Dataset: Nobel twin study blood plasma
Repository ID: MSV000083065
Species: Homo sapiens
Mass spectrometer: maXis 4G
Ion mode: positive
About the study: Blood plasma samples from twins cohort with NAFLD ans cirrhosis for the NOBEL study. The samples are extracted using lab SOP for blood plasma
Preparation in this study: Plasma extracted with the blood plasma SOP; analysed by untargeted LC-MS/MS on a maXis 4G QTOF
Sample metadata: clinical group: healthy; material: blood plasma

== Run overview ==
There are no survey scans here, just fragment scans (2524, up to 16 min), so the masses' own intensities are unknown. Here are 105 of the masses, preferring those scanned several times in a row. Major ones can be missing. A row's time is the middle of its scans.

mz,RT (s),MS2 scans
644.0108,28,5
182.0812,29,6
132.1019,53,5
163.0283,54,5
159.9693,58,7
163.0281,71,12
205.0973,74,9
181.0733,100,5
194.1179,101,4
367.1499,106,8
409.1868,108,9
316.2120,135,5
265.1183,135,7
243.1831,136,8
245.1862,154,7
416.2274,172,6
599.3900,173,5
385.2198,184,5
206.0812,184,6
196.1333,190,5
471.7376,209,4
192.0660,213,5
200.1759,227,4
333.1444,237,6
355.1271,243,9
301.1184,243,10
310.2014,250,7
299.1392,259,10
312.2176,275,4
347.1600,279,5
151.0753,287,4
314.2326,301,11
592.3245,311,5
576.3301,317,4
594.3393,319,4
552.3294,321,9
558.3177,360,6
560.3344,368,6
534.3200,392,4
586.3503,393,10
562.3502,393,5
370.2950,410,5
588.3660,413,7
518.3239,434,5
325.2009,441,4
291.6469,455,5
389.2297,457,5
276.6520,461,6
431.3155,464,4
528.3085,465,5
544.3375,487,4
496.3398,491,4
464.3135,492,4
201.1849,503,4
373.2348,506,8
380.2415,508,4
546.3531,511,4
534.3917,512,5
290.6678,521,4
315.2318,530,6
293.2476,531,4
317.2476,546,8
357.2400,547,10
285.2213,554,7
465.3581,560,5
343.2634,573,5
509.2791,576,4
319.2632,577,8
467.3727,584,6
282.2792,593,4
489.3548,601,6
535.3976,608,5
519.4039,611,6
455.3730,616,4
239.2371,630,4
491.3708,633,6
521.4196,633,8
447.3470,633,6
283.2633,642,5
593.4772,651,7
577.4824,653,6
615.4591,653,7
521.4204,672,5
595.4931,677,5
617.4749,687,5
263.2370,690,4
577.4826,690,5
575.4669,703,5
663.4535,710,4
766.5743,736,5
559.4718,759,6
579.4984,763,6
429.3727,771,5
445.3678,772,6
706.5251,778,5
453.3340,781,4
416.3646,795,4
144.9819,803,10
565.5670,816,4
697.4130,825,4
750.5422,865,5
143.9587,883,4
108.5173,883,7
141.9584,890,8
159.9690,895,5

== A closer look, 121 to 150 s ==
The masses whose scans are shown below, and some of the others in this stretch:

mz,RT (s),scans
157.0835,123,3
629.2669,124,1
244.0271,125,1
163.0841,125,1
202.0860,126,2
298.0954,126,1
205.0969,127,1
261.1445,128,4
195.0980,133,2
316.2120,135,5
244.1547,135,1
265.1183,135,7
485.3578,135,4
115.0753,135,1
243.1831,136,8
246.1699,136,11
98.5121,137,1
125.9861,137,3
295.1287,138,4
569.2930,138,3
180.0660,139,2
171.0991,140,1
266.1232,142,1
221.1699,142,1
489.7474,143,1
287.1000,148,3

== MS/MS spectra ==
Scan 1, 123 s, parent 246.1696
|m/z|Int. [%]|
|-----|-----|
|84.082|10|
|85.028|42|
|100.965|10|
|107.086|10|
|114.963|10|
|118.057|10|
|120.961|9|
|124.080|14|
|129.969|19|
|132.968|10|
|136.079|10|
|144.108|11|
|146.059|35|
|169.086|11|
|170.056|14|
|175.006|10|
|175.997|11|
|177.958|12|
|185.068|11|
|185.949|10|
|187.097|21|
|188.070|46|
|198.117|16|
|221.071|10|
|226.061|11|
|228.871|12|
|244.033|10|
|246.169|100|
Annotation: Tentative composition C12H24NO4+.

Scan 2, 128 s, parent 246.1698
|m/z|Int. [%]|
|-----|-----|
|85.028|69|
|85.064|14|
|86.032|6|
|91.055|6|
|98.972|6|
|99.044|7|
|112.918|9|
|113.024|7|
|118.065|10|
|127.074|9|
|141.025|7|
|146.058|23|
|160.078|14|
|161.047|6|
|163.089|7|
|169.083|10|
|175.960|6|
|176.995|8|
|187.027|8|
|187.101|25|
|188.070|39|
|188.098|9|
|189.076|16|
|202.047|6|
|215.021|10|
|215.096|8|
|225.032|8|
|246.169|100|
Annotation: Composition C12H24NO4+; not identified further.

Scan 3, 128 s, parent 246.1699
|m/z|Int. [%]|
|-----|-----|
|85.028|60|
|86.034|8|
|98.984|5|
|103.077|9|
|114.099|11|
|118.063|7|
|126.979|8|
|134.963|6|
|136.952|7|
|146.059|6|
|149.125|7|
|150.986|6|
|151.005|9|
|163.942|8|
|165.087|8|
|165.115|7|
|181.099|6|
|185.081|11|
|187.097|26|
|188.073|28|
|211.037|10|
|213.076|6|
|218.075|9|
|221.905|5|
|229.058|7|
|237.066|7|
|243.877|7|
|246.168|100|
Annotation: Mass differences fit C3H9N to 187.097. Fragments with one fitting formula: 85.028 C4H5O2+. Formula: undetermined. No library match.

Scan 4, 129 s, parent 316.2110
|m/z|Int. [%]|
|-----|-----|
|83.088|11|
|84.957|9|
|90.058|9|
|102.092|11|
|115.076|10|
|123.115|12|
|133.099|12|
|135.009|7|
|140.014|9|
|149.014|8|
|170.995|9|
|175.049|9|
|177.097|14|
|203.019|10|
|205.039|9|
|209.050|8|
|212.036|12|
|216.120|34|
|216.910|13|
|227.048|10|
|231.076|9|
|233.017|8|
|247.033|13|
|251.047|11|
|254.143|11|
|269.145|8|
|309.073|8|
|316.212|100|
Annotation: Tentative composition C16H30NO5+. This scan alone may not settle the call. Much of the strong signal is not assigned to this ion.

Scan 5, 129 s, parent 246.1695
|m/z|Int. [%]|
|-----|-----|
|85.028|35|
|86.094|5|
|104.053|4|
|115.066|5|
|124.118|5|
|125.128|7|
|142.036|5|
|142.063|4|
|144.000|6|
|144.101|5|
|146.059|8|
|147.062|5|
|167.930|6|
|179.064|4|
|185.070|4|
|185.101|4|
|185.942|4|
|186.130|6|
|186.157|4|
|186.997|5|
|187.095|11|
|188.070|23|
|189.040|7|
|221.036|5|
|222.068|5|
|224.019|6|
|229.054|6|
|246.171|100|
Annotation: Tentative composition C12H24NO4+.

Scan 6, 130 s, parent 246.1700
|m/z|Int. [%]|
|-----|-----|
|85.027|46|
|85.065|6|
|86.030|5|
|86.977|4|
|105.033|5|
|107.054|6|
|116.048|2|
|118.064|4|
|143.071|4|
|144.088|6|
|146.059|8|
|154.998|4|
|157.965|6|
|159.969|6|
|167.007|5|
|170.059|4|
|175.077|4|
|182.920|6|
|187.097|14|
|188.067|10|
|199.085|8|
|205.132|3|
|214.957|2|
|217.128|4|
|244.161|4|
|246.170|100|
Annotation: Composition C12H24NO4+; not identified further.

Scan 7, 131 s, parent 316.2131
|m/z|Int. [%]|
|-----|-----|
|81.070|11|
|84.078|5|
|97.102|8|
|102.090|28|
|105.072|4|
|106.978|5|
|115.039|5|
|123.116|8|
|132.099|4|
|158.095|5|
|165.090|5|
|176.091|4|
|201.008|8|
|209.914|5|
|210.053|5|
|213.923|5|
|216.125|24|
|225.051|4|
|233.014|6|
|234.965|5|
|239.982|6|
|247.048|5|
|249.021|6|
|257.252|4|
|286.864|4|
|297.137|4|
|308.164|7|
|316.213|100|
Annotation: Tentative composition C16H30NO5+. This scan alone may not settle the call.

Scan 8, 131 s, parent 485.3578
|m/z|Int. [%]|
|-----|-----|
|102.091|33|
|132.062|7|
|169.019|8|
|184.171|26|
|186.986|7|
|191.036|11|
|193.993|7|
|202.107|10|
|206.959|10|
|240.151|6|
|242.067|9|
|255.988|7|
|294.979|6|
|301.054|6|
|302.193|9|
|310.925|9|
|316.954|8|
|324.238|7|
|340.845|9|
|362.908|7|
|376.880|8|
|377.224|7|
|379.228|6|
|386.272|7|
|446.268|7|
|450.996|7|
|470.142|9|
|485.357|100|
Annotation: Tentative composition C26H49N2O6+.

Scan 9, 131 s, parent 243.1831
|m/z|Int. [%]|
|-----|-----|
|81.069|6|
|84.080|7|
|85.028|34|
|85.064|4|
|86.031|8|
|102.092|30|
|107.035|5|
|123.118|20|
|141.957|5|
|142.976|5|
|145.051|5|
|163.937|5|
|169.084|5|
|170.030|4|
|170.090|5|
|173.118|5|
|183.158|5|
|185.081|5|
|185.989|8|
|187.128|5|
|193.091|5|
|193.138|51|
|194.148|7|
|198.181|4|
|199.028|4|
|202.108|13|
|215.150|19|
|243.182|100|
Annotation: Fragments with one fitting formula: 102.092 C5H12NO+. Formula: undetermined. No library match.

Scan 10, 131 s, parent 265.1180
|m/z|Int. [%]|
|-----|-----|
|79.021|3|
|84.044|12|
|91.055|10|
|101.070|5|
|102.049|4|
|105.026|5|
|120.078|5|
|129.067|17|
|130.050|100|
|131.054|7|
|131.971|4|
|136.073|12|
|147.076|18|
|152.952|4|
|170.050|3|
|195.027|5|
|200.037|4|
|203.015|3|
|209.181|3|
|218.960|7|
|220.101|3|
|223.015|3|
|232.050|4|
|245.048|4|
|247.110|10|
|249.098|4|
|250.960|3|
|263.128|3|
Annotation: Tentatively Phenylacetylglutamine, NC(=O)CCC(NC(=O)Cc1ccccc1)C(=O)O (C13H16N2O4, [M+H]+). (p = 0.52). Class: Carboxylic acids and derivatives. This scan alone may not settle the call.
Candidates for C13H16N2O4 [M+H]+, with the chance of each: Phenylacetylglutamine, NC(=O)CCC(NC(=O)Cc1ccccc1)C(=O)O 0.52; other 0.48
Peak formulas, by exact mass: 84.044 = C4H6NO+; 129.067 = C5H9N2O2+; 130.050 = C5H8NO3+; 147.076 = C5H11N2O3+

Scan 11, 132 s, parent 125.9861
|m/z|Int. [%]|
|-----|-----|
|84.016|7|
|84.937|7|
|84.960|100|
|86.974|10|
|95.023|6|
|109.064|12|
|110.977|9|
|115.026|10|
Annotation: Likely inorganic or metal-containing ion. (p = 0.80)

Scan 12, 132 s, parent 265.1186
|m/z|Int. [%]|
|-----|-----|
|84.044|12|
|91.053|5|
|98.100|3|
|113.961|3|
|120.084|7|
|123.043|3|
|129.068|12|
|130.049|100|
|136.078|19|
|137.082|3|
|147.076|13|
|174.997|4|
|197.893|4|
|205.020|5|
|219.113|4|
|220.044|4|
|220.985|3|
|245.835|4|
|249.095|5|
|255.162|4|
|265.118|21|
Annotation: [M+H]+ of C13H16N2O4: Phenylacetylglutamine, NC(=O)CCC(NC(=O)Cc1ccccc1)C(=O)O. (p = 0.91).
Candidates for C13H16N2O4 [M+H]+, with the chance of each: Phenylacetylglutamine, NC(=O)CCC(NC(=O)Cc1ccccc1)C(=O)O 0.91; other 0.09
Peak formulas, by exact mass: 84.044 = C4H6NO+; 130.049 = C5H8NO3+ from *C(CCC(N)=O)C(=O)O; 147.076 = C5H11N2O3+ from *NC(CCC(N)=O)C(=O)O; 219.113 = C12H15N2O2+ (loss of CH2O2); 265.118 = C13H17N2O4+ (precursor)

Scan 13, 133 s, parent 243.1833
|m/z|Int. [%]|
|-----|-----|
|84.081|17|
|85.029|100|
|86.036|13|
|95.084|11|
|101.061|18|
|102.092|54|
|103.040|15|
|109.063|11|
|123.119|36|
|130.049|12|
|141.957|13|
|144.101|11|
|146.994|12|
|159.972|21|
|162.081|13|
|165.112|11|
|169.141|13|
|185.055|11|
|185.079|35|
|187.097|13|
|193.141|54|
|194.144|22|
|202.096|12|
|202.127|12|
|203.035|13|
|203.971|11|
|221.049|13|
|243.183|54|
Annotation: Fragments with one fitting formula: 84.081 C5H10N+. Commonly read as 84.081 (lysine or pipecolate immonium), though other structures fit. Formula: undetermined. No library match.

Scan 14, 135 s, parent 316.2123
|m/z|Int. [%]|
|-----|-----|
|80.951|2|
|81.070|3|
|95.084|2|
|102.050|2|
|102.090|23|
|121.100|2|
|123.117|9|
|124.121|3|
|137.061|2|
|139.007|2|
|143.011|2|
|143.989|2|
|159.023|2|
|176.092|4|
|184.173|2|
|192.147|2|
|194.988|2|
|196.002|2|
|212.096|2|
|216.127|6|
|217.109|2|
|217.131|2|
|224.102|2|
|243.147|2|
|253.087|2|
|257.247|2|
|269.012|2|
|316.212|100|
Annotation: Tentative composition C16H30NO5+. This scan alone may not settle the call.

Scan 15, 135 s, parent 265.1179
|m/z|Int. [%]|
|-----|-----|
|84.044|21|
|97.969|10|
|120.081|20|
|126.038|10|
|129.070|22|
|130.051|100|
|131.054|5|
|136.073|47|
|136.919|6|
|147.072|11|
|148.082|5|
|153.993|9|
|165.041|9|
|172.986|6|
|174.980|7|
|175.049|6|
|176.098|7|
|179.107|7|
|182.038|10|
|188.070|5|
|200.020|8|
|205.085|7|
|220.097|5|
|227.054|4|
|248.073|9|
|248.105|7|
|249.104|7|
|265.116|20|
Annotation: Tentatively Phenylacetylglutamine, NC(=O)CCC(NC(=O)Cc1ccccc1)C(=O)O (C13H16N2O4, [M+H]+). (p = 0.56). Class: Carboxylic acids and derivatives.
Candidates for C13H16N2O4 [M+H]+, with the chance of each: Phenylacetylglutamine, NC(=O)CCC(NC(=O)Cc1ccccc1)C(=O)O 0.56; other 0.44
Peak formulas, by exact mass: 84.044 = C4H6NO+; 120.081 = C8H10N+; 129.070 = C10H9+; 130.051 = C5H8NO3+; 175.049 = C9H7N2O2+ (loss of C4H10O2); 179.107 = C11H15O2+ (loss of C2H2N2O2); 188.070 = C11H10NO2+ (loss of C2H7NO2); 205.085 = C12H13O3+ (loss of CH4N2O); 220.097 = C12H14NO3+ (loss of CH3NO); 265.116 = C13H17N2O4+ (precursor)

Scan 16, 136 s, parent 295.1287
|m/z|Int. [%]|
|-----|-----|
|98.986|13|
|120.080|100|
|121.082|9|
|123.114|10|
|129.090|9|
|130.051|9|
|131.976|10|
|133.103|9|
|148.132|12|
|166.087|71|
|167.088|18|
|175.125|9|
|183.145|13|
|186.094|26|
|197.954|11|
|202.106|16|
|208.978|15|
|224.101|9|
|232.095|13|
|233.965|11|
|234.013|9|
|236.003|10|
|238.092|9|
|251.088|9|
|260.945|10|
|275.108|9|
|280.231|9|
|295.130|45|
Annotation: Likely formula C14H18N2O5 ([M+H]+, ion C14H19N2O5+).

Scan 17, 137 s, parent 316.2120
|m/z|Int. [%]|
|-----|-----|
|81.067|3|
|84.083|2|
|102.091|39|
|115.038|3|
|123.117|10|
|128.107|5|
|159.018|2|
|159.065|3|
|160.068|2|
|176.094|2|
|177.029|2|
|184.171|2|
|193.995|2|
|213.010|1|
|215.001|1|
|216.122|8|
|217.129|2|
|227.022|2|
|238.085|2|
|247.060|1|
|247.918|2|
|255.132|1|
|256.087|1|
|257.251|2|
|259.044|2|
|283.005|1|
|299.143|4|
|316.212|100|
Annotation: Likely formula C16H29NO5 ([M+H]+, ion C16H30NO5+). (p = 0.82).
Candidates for C16H29NO5 [M+H]+, with the chance of each: COC(=O)CCC(=O)OCCN1C(C)(C)CC(O)CC1(C)C 0.32; C=C(CC(=O)OC)OOCCN1C(C)(C)CC(O)CC1(C)C 0.11; other 0.57
Peak formulas, by exact mass: 102.091 = C5H12NO+; 123.117 = C9H15+; 128.107 = C7H14NO+; 159.065 = C7H11O4+; 216.122 = C10H18NO4+; 316.212 = C16H30NO5+ (precursor)

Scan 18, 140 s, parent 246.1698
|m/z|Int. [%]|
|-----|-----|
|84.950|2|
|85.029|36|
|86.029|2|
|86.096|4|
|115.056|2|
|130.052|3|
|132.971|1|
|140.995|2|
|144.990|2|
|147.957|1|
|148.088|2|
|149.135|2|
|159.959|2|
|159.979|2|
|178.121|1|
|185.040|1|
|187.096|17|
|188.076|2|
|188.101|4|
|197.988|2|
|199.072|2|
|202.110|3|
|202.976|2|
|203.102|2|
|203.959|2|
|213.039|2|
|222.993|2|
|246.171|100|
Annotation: Composition C12H24NO4+; not identified further. (p = 0.98).
Peak formulas, by exact mass: 85.029 = C4H5O2+; 86.096 = C5H12N+; 187.096 = C9H15O4+ (loss of C3H9N); 246.171 = C12H24NO4+ (precursor)

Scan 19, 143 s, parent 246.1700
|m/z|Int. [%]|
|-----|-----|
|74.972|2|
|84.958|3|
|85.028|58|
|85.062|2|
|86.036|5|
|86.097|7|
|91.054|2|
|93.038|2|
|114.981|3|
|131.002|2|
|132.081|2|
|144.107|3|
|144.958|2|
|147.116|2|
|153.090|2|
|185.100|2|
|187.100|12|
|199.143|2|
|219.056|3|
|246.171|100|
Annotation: Composition C12H24NO4+; not identified further. (p = 0.99).
Peak formulas, by exact mass: 85.028 = C4H5O2+; 86.097 = C5H12N+; 246.171 = C12H24NO4+ (precursor)

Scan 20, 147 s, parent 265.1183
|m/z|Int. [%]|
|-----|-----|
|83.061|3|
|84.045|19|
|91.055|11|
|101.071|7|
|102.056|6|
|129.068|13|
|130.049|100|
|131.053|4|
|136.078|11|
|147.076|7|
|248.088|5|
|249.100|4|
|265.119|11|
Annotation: Level 2: Phenylacetylglutamine | C13H16N2O4 | [M+H]+ | N=C(O)CCC(N=C(O)Cc1ccccc1)C(=O)O.
Peak formulas, by exact mass: 83.061 = C4H7N2+; 84.045 = C4H6NO+; 91.055 = C7H7+ benzyl/tropylium; 101.071 = C4H9N2O+; 102.056 = C4H8NO2+; 130.049 = C5H8NO3+ from *C(CCC(=N)O)C(=O)O; 147.076 = C5H11N2O3+; 265.119 = C13H17N2O4+ (precursor)

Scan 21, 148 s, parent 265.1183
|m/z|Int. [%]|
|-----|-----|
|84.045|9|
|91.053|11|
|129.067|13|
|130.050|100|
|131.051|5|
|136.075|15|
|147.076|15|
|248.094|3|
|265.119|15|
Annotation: Phenylacetylglutamine, C13H16N2O4, [M+H]+, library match (level 2). SMILES N=C(O)CCC(N=C(O)Cc1ccccc1)C(=O)O.
Peak formulas, by exact mass: 84.045 = C4H6NO+; 91.053 = C7H7+ benzyl/tropylium; 129.067 = C5H9N2O2+; 130.050 = C5H8NO3+ from *C(CCC(=N)O)C(=O)O; 136.075 = C8H10NO+ from *N=C(O)Cc1ccccc1; 147.076 = C5H11N2O3+; 265.119 = C13H17N2O4+ (precursor)

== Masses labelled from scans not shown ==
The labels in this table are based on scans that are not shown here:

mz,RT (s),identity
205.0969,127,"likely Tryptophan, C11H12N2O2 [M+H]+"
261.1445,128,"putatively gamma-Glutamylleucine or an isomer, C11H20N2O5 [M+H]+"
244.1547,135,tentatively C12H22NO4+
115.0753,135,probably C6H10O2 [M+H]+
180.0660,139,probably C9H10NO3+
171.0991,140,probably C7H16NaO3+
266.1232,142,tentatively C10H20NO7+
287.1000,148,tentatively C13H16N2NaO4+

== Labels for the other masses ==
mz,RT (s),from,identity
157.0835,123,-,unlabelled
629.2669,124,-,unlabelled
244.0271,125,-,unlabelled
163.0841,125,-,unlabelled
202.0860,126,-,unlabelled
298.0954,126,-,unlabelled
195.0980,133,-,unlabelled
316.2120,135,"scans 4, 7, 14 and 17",probably C16H29NO5 [M+H]+
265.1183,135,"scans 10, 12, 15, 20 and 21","Phenylacetylglutamine, C13H16N2O4 [M+H]+"
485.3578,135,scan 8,tentatively C26H49N2O6+
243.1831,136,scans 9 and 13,unlabelled
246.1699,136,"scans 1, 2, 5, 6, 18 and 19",tentatively C12H24NO4+
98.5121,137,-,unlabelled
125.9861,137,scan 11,probably an inorganic or metal-containing ion
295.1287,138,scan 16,probably C14H18N2O5 [M+H]+
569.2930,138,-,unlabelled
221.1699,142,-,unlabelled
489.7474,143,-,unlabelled